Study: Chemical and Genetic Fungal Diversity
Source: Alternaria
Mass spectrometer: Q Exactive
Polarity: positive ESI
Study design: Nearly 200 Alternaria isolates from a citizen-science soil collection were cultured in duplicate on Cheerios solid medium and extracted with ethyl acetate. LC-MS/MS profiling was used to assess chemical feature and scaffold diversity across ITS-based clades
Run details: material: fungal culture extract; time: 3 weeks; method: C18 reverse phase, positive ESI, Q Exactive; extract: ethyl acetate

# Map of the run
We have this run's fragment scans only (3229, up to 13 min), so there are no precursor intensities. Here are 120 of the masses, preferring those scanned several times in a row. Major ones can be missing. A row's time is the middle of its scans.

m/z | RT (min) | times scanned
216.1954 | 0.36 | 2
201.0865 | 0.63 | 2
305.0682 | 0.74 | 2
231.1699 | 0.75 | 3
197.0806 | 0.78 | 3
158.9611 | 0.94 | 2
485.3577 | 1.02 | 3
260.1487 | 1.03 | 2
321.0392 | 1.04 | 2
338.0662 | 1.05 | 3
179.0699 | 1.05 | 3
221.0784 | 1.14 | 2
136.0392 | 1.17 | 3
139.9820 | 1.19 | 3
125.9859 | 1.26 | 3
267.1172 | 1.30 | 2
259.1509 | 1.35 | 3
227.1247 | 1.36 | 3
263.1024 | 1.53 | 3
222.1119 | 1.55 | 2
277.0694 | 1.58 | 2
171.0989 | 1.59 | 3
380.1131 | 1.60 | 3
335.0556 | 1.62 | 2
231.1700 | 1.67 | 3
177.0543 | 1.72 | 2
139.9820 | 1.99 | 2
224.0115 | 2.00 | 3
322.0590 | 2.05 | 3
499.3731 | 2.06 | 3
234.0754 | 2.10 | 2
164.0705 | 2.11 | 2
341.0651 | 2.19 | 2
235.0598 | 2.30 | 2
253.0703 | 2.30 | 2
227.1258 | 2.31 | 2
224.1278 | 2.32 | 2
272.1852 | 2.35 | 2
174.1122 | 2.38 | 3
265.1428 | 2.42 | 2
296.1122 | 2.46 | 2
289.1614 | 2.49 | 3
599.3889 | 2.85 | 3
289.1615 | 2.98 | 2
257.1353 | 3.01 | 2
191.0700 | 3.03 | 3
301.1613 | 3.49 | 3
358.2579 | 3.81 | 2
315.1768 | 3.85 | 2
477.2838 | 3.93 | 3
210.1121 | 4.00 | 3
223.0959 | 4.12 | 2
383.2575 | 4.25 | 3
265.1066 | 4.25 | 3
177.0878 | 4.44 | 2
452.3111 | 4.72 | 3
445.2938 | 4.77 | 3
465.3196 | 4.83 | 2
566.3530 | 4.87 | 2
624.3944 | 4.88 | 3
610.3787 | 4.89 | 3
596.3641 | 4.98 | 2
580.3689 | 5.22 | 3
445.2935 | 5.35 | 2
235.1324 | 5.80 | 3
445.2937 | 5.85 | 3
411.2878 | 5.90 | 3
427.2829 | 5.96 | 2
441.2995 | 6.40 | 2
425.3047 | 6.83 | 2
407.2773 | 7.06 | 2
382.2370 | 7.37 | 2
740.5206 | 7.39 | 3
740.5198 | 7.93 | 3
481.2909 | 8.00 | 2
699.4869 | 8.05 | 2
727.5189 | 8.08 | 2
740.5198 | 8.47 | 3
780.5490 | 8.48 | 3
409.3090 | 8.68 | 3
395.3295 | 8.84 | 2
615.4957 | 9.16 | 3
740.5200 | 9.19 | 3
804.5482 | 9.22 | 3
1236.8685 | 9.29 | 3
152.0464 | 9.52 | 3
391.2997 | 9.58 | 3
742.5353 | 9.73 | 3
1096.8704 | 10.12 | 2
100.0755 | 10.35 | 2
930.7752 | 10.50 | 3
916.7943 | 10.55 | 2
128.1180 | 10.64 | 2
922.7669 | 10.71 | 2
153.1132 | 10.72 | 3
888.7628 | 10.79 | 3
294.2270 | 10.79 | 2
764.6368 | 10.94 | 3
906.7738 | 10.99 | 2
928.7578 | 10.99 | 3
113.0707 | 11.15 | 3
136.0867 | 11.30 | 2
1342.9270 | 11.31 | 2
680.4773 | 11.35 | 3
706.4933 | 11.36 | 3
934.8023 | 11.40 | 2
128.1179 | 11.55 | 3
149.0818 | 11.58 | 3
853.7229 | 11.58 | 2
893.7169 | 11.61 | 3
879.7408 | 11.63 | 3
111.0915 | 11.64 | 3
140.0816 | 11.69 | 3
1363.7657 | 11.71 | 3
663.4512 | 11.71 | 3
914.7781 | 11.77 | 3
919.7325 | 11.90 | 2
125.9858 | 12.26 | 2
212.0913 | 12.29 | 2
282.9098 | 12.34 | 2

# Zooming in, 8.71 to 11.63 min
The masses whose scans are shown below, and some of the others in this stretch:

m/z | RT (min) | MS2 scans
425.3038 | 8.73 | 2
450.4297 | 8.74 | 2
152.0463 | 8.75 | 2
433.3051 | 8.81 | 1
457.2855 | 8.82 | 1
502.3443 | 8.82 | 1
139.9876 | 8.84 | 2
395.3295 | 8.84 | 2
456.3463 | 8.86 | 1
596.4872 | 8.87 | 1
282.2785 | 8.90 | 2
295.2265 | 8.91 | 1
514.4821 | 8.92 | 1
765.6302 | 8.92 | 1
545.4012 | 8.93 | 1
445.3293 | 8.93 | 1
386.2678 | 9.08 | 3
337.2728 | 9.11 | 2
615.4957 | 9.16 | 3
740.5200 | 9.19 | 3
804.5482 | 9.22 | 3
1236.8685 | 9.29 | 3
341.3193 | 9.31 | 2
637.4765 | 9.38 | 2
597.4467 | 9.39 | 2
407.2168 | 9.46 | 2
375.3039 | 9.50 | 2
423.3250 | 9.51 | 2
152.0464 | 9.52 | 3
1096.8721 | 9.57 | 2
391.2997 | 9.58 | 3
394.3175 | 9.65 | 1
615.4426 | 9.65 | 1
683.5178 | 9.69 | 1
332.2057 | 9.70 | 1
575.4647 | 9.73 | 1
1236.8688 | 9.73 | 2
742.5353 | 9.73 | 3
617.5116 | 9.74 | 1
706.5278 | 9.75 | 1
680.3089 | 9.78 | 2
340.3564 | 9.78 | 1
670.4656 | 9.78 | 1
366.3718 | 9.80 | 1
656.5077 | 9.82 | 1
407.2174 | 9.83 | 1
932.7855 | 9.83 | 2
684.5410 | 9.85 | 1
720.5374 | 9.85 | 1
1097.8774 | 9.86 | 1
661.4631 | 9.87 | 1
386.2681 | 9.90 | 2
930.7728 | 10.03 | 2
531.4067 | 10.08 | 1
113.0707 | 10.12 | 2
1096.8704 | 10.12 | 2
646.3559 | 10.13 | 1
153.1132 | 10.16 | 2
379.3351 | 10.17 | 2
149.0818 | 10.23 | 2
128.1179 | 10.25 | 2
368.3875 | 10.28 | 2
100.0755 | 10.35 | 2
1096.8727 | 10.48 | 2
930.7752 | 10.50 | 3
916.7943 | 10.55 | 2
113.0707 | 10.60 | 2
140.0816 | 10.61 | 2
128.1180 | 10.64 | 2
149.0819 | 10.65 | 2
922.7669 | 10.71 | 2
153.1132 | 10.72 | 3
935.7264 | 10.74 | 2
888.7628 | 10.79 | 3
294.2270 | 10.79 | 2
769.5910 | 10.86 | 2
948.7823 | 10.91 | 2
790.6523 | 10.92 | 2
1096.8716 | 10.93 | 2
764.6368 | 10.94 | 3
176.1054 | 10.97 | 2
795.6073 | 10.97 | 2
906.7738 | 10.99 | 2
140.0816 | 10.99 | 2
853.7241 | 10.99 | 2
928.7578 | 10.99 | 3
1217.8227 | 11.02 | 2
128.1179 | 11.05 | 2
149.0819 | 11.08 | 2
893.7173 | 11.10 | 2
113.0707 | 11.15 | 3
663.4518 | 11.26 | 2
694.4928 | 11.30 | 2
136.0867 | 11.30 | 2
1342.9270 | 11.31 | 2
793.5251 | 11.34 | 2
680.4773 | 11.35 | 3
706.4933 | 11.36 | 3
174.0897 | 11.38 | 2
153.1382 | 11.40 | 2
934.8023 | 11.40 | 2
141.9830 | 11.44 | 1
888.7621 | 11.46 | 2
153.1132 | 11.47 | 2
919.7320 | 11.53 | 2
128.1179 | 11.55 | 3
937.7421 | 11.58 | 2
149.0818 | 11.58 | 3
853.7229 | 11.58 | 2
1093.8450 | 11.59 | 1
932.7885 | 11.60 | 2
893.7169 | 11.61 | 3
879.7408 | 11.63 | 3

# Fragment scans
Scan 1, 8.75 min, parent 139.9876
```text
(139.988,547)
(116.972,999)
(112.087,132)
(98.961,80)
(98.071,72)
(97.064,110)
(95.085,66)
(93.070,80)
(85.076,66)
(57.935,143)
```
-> No formula scored well. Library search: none.

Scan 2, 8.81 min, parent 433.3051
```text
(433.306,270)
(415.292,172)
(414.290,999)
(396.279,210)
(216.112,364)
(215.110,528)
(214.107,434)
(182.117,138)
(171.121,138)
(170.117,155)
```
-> The ion is C25H41N2O4+. Another ion of the same compound would help confirm this.

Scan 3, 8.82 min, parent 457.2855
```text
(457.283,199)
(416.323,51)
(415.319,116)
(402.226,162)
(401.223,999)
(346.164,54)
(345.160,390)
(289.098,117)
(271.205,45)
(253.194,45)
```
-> Tentative composition C28H42O3P+. Confidence 0.71.
Ranked candidates for C28H41O3P [M+H]+: CC(C)(C)c1cc(C(C)(C)C)c2op(O)oc3c(C(C)(C)C)cc(C(C)(C)C)cc3c2c1: 0.27 | not listed: 0.73
Peak assignments: 253.194: C19H25+ | 289.098: C16H18O3P+ | 345.160: C20H26O3P+ | 401.223: C24H34O3P+ | 457.283: C28H42O3P+ precursor

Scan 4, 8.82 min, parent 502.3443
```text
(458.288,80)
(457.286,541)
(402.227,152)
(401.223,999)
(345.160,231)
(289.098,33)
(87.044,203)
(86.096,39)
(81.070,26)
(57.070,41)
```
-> Mass differences fit C2H7N to 457.286. Low-mass fragments fit 87.044 C4H7O2+. No formula scored well. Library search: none.

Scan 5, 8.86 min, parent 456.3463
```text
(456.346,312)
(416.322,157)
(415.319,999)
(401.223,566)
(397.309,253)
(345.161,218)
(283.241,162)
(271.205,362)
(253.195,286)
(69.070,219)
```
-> Tentative composition C29H46NO3+. Confidence 0.55.
Peak assignments: 69.070: C5H9+ | 253.195: C19H25+ | 271.205: C19H27O+ | 283.241: C21H31+ | 397.309: C27H41O2+ | 415.319: C27H43O3+ | 456.346: C29H46NO3+ precursor

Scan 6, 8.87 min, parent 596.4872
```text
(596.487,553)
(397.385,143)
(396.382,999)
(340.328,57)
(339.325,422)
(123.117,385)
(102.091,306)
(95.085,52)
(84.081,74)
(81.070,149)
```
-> C35H66NO6+; most likely C35H65NO6 as [M+H]+. No structure assigned. Confidence 0.79.
Ranked candidates for C35H65NO6 [M+H]+: CCCCCCCCCCCCCCCCCCCC(=O)OCCN1C(C)(C)CC(OC(=O)CCC(=O)O)CC1(C)C (in silico): 0.15 | not listed: 0.85
Peak assignments: 81.070: C6H9+ | 84.081: C5H10N+ | 95.085: C7H11+ | 102.091: C5H12NO+ | 123.117: C9H15+ | 339.325: C22H43O2+ | 396.382: C25H50NO2+ | 596.487: C35H66NO6+ precursor

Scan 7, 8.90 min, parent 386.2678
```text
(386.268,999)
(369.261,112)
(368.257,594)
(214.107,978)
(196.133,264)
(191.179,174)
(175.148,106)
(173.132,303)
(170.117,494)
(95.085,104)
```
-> C24H36NO3+; most likely C24H35NO3 as [M+H]+. No structure assigned. Confidence 0.92.
Peak assignments: 95.085: C7H11+ | 170.117: C9H16NO2+ | 173.132: C13H17+ | 175.148: C13H19+ | 191.179: C14H23+ | 196.133: C11H18NO2+ | 368.257: C24H34NO2+ | 386.268: C24H36NO3+ precursor

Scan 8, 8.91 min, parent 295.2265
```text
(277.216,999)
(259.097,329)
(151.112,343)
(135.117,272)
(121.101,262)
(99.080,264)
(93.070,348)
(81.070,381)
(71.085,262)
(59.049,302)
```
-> A weak lead: FA 18:3;O, C18H30O3, [M+H]+. Confidence 0.54.
Peak assignments: 59.049: C3H7O+ | 71.085: C5H11+ | 81.070: C6H9+ | 93.070: C7H9+ | 99.080: C6H11O+ | 121.101: C9H13+ | 135.117: C10H15+ | 151.112: C10H15O+ | 277.216: C18H29O2+

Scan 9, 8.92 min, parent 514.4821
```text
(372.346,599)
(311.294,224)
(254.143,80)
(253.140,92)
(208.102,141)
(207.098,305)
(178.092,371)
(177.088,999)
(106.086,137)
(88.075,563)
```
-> Tentative composition C31H64NO4+. Another ion of the same compound would help confirm this. Much of the strong signal is not assigned to this ion.

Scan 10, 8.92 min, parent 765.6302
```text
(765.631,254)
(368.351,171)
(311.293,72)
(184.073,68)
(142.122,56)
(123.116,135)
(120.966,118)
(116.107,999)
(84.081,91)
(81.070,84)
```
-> Low-mass fragments fit 142.122 C8H16NO+, 123.116 C9H15+, 116.107 C6H14NO+, 84.081 C5H10N+, 81.070 C6H9+. No formula scored well. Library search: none.

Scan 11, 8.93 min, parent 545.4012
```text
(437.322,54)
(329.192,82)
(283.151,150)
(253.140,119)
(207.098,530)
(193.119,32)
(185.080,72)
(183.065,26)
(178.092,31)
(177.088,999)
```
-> Tentative formulas, best first: C28H58NaO8+ 0.19. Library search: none.

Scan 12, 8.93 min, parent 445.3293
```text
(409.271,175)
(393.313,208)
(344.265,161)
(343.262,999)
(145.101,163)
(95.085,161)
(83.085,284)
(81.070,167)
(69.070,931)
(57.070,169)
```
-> C28H45O4+; most likely C28H44O4 as [M+H]+. No structure assigned. Confidence 0.82.
Peak assignments: 57.070: C4H9+ | 69.070: C5H9+ | 81.070: C6H9+ | 83.085: C6H11+ | 95.085: C7H11+ | 145.101: C11H13+ | 343.262: C23H35O2+

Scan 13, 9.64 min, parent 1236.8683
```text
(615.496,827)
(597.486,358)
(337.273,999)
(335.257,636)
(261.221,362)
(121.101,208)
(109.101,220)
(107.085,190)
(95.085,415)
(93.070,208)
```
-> Low-mass fragments fit 121.101 C9H13+, 109.101 C8H13+, 107.085 C8H11+, 95.085 C7H11+, 93.070 C7H9+. No formula scored well. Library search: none.

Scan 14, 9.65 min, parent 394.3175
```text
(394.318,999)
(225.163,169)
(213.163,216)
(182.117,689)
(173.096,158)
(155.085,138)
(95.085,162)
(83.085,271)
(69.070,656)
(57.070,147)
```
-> Low-mass fragments fit 155.085 C12H11+, 95.085 C7H11+, 83.085 C6H11+, 69.070 C5H9+, 57.070 C4H9+. No formula scored well. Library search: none.

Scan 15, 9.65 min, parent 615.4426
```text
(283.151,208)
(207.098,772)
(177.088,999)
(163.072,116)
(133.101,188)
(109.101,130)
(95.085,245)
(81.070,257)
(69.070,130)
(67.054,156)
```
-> Low-mass fragments fit 133.101 C10H13+, 109.101 C8H13+, 95.085 C7H11+, 81.070 C6H9+, 69.070 C5H9+, 67.054 C5H7+. No formula scored well. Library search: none.

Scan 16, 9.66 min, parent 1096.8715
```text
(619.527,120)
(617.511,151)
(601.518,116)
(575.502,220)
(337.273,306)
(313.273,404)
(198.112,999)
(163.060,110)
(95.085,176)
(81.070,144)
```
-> Low-mass fragments fit 163.060 C6H11O5+, 95.085 C7H11+, 81.070 C6H9+. No formula scored well. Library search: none.

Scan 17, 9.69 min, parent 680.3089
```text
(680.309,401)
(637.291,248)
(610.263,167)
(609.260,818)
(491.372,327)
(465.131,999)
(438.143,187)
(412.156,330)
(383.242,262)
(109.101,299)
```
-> Low-mass fragments fit 109.101 C8H13+. No formula scored well. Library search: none.

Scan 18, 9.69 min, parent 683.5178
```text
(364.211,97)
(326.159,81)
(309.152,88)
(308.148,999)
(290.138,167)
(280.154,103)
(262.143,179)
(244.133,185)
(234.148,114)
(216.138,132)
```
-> Tentative composition C38H71N2O8+. Confidence 0.58.
Peak assignments: 216.138: C14H18NO+ | 234.148: C14H20NO2+ | 244.133: C15H18NO2+ | 262.143: C15H20NO3+ | 280.154: C15H22NO4+ | 290.138: C16H20NO4+ | 308.148: C16H22NO5+ | 326.159: C16H24NO6+ | 364.211: C20H30NO5+

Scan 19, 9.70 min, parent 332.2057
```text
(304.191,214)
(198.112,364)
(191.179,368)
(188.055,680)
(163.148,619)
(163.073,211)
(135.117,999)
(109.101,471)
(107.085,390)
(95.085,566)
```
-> Tentative composition C16H30NO6+. A better scan would help confirm this. Confidence 0.66.
Peak assignments: 95.085: C7H11+ | 107.085: C8H11+ | 109.101: C8H13+ | 135.117: C10H15+ | 163.148: C12H19+ | 188.055: C7H10NO5+ | 191.179: C14H23+ | 198.112: C10H16NO3+

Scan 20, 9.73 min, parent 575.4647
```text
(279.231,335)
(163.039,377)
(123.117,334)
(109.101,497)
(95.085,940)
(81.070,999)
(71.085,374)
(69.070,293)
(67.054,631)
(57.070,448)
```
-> Tentative composition C36H63O5+. A better scan would help confirm this. Confidence 0.71.
Peak assignments: 57.070: C4H9+ | 67.054: C5H7+ | 69.070: C5H9+ | 71.085: C5H11+ | 81.070: C6H9+ | 95.085: C7H11+ | 109.101: C8H13+ | 123.117: C9H15+ | 163.039: C9H7O3+ | 279.231: C18H31O2+

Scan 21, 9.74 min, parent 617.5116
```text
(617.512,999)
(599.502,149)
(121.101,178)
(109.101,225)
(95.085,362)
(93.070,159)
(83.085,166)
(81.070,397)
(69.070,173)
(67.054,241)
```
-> Tentative composition C39H69O5+. Confidence 0.70.
Peak assignments: 67.054: C5H7+ | 69.070: C5H9+ | 81.070: C6H9+ | 83.085: C6H11+ | 93.070: C7H9+ | 95.085: C7H11+ | 109.101: C8H13+ | 121.101: C9H13+ | 599.502: C39H67O4+ | 617.512: C39H69O5+ precursor

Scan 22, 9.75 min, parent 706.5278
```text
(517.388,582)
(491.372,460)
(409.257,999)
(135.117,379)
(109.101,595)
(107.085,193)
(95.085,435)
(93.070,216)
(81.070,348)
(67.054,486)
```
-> Low-mass fragments fit 135.117 C10H15+, 109.101 C8H13+, 107.085 C8H11+, 95.085 C7H11+, 93.070 C7H9+, 81.070 C6H9+, 67.054 C5H7+. No formula scored well. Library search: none.

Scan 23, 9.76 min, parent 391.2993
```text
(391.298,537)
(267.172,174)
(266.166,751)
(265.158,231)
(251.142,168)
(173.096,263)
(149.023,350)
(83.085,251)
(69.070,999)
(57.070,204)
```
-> Low-mass fragments fit 83.085 C6H11+, 69.070 C5H9+, 57.070 C4H9+. No formula scored well. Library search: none.

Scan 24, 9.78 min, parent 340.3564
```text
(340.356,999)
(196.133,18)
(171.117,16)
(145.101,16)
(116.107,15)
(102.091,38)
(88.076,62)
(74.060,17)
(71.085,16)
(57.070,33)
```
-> Tentatively Docosanamide, CCCCCCCCCCCCCCCCCCCCCC(N)=O or a related isomer (C22H45NO, [M+H]+). Confidence 0.51.
Ranked candidates for C22H45NO [M+H]+: Docosanamide, CCCCCCCCCCCCCCCCCCCCCC(N)=O: 0.39 | not listed: 0.61
Peak assignments: 57.070: C4H9+ | 71.085: C5H11+ | 74.060: C3H8NO+ | 88.076: C4H10NO+ | 102.091: C5H12NO+ | 116.107: C6H14NO+ | 340.356: C22H46NO+ precursor

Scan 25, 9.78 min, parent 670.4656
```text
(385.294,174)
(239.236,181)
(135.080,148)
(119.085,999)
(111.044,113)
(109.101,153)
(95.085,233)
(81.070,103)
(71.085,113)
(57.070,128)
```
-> C40H64NO7+; most likely C40H60O7 as [M+NH4]+. No structure assigned. Confidence 0.78.
Peak assignments: 57.070: C4H9+ | 71.085: C5H11+ | 81.070: C6H9+ | 95.085: C7H11+ | 109.101: C8H13+ | 111.044: C6H7O2+ | 119.085: C9H11+ | 135.080: C9H11O+ | 239.236: C16H31O+ | 385.294: C22H41O5+

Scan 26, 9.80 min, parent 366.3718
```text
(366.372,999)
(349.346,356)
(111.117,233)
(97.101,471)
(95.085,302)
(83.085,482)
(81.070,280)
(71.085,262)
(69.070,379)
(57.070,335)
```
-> The ion is C24H48NO+. Confidence 1.00.
Peak assignments: 57.070: C4H9+ | 69.070: C5H9+ | 71.085: C5H11+ | 81.070: C6H9+ | 83.085: C6H11+ | 95.085: C7H11+ | 97.101: C7H13+ | 111.117: C8H15+ | 349.346: C24H45O+ | 366.372: C24H48NO+ precursor

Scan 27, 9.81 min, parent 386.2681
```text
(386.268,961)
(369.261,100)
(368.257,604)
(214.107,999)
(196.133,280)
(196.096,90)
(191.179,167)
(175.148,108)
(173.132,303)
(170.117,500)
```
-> C24H36NO3+; most likely C24H35NO3 as [M+H]+. No structure assigned. Confidence 0.92.
Peak assignments: 170.117: C9H16NO2+ | 173.132: C13H17+ | 175.148: C13H19+ | 191.179: C14H23+ | 196.096: C10H14NO3+ | 196.133: C11H18NO2+ | 368.257: C24H34NO2+ | 386.268: C24H36NO3+ precursor

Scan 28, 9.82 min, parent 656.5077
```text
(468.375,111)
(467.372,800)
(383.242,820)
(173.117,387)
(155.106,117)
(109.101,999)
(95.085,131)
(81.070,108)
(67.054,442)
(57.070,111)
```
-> Tentative composition C37H70NO8+.
Peak assignments: 57.070: C4H9+ | 67.054: C5H7+ | 81.070: C6H9+ | 95.085: C7H11+ | 109.101: C8H13+ | 155.106: C9H15O2+ | 173.117: C9H17O3+ | 383.242: C21H35O6+ | 467.372: C28H51O5+

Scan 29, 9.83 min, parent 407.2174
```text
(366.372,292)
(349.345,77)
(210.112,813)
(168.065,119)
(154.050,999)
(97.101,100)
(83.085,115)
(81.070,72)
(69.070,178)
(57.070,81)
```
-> Tentative composition C24H32NaO4+. Another ion of the same compound would help confirm this. Much of the strong signal is not assigned to this ion.

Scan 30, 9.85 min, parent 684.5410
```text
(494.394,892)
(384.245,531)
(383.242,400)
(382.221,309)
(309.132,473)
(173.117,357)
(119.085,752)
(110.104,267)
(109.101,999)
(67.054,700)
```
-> Tentative composition C39H74NO8+. Confidence 0.51.
Peak assignments: 67.054: C5H7+ | 109.101: C8H13+ | 119.085: C9H11+ | 173.117: C9H17O3+ | 309.132: C16H21O6+ | 383.242: C21H35O6+ | 494.394: C30H54O5+•

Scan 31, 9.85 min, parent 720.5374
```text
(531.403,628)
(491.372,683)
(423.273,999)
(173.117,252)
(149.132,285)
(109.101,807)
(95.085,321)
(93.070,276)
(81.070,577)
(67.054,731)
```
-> C42H74NO8+; most likely C42H70O8 as [M+NH4]+. No structure assigned. Confidence 0.76.
Peak assignments: 67.054: C5H7+ | 81.070: C6H9+ | 93.070: C7H9+ | 95.085: C7H11+ | 109.101: C8H13+ | 149.132: C11H17+ | 173.117: C9H17O3+ | 423.273: C24H39O6+ | 491.372: C30H51O5+ | 531.403: C33H55O5+

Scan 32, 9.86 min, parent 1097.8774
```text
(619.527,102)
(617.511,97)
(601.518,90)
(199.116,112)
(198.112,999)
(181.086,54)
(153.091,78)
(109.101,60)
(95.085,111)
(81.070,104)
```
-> Low-mass fragments fit 109.101 C8H13+, 95.085 C7H11+, 81.070 C6H9+. No formula scored well. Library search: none.

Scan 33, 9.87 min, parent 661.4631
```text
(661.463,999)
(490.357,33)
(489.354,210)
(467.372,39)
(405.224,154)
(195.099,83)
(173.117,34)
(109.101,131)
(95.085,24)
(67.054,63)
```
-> Tentative composition C37H66NaO8+.
Peak assignments: 67.054: C5H7+ | 95.085: C7H11+ | 109.101: C8H13+ | 173.117: C9H17O3+ | 195.099: C9H16NaO3+ | 405.224: C21H34NaO6+ | 467.372: C28H51O5+ | 489.354: C28H50NaO5+ | 661.463: C37H66NaO8+ precursor

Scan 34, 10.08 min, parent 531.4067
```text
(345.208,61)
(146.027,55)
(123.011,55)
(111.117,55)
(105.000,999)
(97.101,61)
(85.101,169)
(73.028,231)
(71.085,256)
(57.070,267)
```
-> The ion is C30H59O5S+. Confidence 1.00.
Peak assignments: 57.070: C4H9+ | 71.085: C5H11+ | 73.028: C3H5O2+ | 85.101: C6H13+ | 97.101: C7H13+ | 105.000: C3H5O2S+ | 111.117: C8H15+ | 123.011: C3H7O3S+ | 345.208: C18H33O4S+

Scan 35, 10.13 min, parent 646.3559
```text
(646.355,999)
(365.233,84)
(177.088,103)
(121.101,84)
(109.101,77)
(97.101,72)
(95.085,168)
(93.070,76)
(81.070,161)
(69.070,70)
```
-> C31H53KN5O7+; most likely C31H53N5O7 as [M+K]+. No structure assigned. Another ion of the same compound would help confirm this. Confidence 0.90.
Peak assignments: 69.070: C5H9+ | 81.070: C6H9+ | 93.070: C7H9+ | 95.085: C7H11+ | 97.101: C7H13+ | 109.101: C8H13+ | 121.101: C9H13+ | 365.233: C21H33O5+ | 646.355: C31H53KN5O7+ precursor

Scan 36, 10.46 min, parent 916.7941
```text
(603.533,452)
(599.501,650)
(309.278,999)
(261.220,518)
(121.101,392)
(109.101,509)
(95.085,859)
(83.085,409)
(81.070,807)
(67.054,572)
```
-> The ion is C57H106NO7+. Confidence 0.91.
Peak assignments: 67.054: C5H7+ | 81.070: C6H9+ | 83.085: C6H11+ | 95.085: C7H11+ | 109.101: C8H13+ | 121.101: C9H13+ | 261.220: C18H29O+ | 309.278: C20H37O2+ | 599.501: C39H67O4+ | 603.533: C39H71O4+

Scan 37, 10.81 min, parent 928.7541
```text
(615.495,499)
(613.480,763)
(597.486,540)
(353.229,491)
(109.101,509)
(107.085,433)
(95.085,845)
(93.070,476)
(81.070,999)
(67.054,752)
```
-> The ion is C55H103NNaO8+. Another ion of the same compound would help confirm this. Confidence 0.91.
Peak assignments: 67.054: C5H7+ | 81.070: C6H9+ | 93.070: C7H9+ | 95.085: C7H11+ | 107.085: C8H11+ | 109.101: C8H13+ | 353.229: C18H34NaO5+ | 597.486: C37H66NaO4+ | 613.480: C37H66NaO5+

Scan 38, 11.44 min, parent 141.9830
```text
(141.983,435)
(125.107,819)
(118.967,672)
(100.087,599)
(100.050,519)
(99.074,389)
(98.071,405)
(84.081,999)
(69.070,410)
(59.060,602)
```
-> No formula scored well. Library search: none.

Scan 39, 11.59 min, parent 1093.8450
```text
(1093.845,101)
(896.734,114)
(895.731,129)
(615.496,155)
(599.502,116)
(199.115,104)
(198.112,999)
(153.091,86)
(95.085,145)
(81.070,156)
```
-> Low-mass fragments fit 95.085 C7H11+, 81.070 C6H9+. No formula scored well. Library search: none.

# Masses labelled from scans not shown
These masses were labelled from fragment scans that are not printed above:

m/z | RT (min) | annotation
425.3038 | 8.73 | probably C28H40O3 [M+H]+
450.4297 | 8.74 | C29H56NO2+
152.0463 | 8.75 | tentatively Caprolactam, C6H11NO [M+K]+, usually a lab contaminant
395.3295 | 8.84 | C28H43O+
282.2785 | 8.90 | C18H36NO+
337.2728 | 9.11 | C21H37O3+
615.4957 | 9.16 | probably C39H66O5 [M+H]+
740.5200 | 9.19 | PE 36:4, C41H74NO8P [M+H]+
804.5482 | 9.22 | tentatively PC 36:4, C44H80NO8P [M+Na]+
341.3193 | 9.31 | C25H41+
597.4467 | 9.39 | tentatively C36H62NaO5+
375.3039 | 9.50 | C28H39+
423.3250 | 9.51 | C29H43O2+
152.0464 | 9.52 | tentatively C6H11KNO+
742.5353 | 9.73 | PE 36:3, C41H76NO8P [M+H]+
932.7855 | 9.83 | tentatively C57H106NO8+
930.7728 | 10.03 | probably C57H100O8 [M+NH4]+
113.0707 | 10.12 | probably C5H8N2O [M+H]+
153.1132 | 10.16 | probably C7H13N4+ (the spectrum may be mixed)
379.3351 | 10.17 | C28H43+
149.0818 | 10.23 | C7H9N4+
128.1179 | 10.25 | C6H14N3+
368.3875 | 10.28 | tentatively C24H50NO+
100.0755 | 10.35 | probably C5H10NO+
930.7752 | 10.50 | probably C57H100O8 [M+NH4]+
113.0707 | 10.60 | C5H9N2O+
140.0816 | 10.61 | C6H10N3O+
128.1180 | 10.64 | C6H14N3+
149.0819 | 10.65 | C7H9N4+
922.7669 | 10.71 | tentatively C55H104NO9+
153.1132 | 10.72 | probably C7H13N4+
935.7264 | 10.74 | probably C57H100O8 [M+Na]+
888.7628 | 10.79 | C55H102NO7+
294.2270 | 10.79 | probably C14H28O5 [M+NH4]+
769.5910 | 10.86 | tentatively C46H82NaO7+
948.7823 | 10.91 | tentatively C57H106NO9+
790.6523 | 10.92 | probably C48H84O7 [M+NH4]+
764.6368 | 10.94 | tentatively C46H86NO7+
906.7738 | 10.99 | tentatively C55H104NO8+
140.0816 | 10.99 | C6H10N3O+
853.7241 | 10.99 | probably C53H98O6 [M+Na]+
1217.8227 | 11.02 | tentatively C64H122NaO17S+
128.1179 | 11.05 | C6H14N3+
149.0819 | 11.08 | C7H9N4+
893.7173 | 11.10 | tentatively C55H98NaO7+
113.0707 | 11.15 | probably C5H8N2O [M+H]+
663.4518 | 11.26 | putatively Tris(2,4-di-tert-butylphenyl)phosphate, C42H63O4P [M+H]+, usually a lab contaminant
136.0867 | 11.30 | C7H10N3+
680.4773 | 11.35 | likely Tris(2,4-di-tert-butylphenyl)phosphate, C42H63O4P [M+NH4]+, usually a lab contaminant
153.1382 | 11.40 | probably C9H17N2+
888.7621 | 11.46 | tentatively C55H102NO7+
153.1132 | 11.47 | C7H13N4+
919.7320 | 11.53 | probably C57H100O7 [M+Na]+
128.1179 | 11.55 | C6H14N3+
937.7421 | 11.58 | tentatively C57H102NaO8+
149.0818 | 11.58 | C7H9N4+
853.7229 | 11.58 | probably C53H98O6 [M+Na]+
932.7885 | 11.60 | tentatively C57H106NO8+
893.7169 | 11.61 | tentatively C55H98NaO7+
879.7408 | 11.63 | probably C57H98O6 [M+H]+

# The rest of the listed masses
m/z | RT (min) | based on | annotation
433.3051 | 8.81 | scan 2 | probably C25H41N2O4+
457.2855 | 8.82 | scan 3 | tentatively C28H42O3P+
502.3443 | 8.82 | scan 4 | unknown
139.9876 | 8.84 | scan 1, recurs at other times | unknown (perhaps background, or a peak's tail)
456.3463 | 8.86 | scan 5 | tentatively C29H46NO3+
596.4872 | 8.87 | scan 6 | probably C35H65NO6 [M+H]+
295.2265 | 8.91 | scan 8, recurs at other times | tentatively FA 18:3;O, C18H30O3 [M+H]+ (perhaps background, or a peak's tail)
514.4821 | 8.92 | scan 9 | tentatively C31H64NO4+ (the spectrum may be mixed)
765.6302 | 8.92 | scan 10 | unknown
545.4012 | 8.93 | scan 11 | unknown
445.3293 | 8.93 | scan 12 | probably C28H44O4 [M+H]+
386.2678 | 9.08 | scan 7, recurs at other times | probably C24H35NO3 [M+H]+ (perhaps background, or a peak's tail)
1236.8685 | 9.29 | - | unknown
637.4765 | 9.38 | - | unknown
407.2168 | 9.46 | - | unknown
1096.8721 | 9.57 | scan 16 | unknown
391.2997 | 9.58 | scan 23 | unknown
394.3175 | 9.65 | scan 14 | unknown
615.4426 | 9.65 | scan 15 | unknown
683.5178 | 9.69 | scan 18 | tentatively C38H71N2O8+
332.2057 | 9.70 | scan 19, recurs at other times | tentatively C16H30NO6+ (perhaps background, or a peak's tail)
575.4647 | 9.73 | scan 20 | tentatively C36H63O5+
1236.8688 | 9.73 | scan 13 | unknown
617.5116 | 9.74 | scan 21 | tentatively C39H69O5+
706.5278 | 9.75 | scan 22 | unknown
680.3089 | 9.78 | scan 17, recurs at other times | unknown (perhaps background, or a peak's tail)
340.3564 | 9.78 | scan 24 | tentatively Docosanamide or an isomer, C22H45NO [M+H]+, usually a lab contaminant
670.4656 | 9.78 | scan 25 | probably C40H60O7 [M+NH4]+
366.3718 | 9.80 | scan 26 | C24H48NO+
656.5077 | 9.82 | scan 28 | tentatively C37H70NO8+
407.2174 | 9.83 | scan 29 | tentatively C24H32NaO4+ (the spectrum may be mixed)
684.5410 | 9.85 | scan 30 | tentatively C39H74NO8+
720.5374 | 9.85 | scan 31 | probably C42H70O8 [M+NH4]+
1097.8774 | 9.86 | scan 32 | unknown
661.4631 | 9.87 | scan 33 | tentatively C37H66NaO8+
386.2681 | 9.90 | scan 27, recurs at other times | probably C24H35NO3 [M+H]+ (perhaps background, or a peak's tail)
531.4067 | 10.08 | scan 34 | C30H59O5S+
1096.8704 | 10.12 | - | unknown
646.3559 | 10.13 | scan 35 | probably C31H53N5O7 [M+K]+
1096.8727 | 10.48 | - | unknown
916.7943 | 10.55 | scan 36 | C57H106NO7+
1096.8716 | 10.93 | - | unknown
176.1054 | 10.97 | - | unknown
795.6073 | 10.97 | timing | probably [M+Na]+ of the molecule that gives 790.6523 (C48H84O7)
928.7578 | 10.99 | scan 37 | probably C55H103NNaO8+
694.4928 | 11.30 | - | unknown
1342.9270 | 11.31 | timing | probably [2M+NH4]+ of the molecule that gives 663.4518 (putatively Tris(2,4-di-tert-butylphenyl)phosphate), usually a lab contaminant
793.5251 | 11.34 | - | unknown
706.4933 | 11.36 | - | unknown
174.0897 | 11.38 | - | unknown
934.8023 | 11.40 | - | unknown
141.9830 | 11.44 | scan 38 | unknown
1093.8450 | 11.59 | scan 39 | unknown

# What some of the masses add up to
- At 10.92 min, 2 masses probably come from one molecule, C48H84O7: 790.6523 [M+NH4]+ and 795.6073 [M+Na]+.
- At 11.26 min, 2 masses probably come from one molecule, putatively Tris(2,4-di-tert-butylphenyl)phosphate (C42H63O4P), usually a lab contaminant: 663.4518 [M+H]+ and 1342.9270 [2M+NH4]+.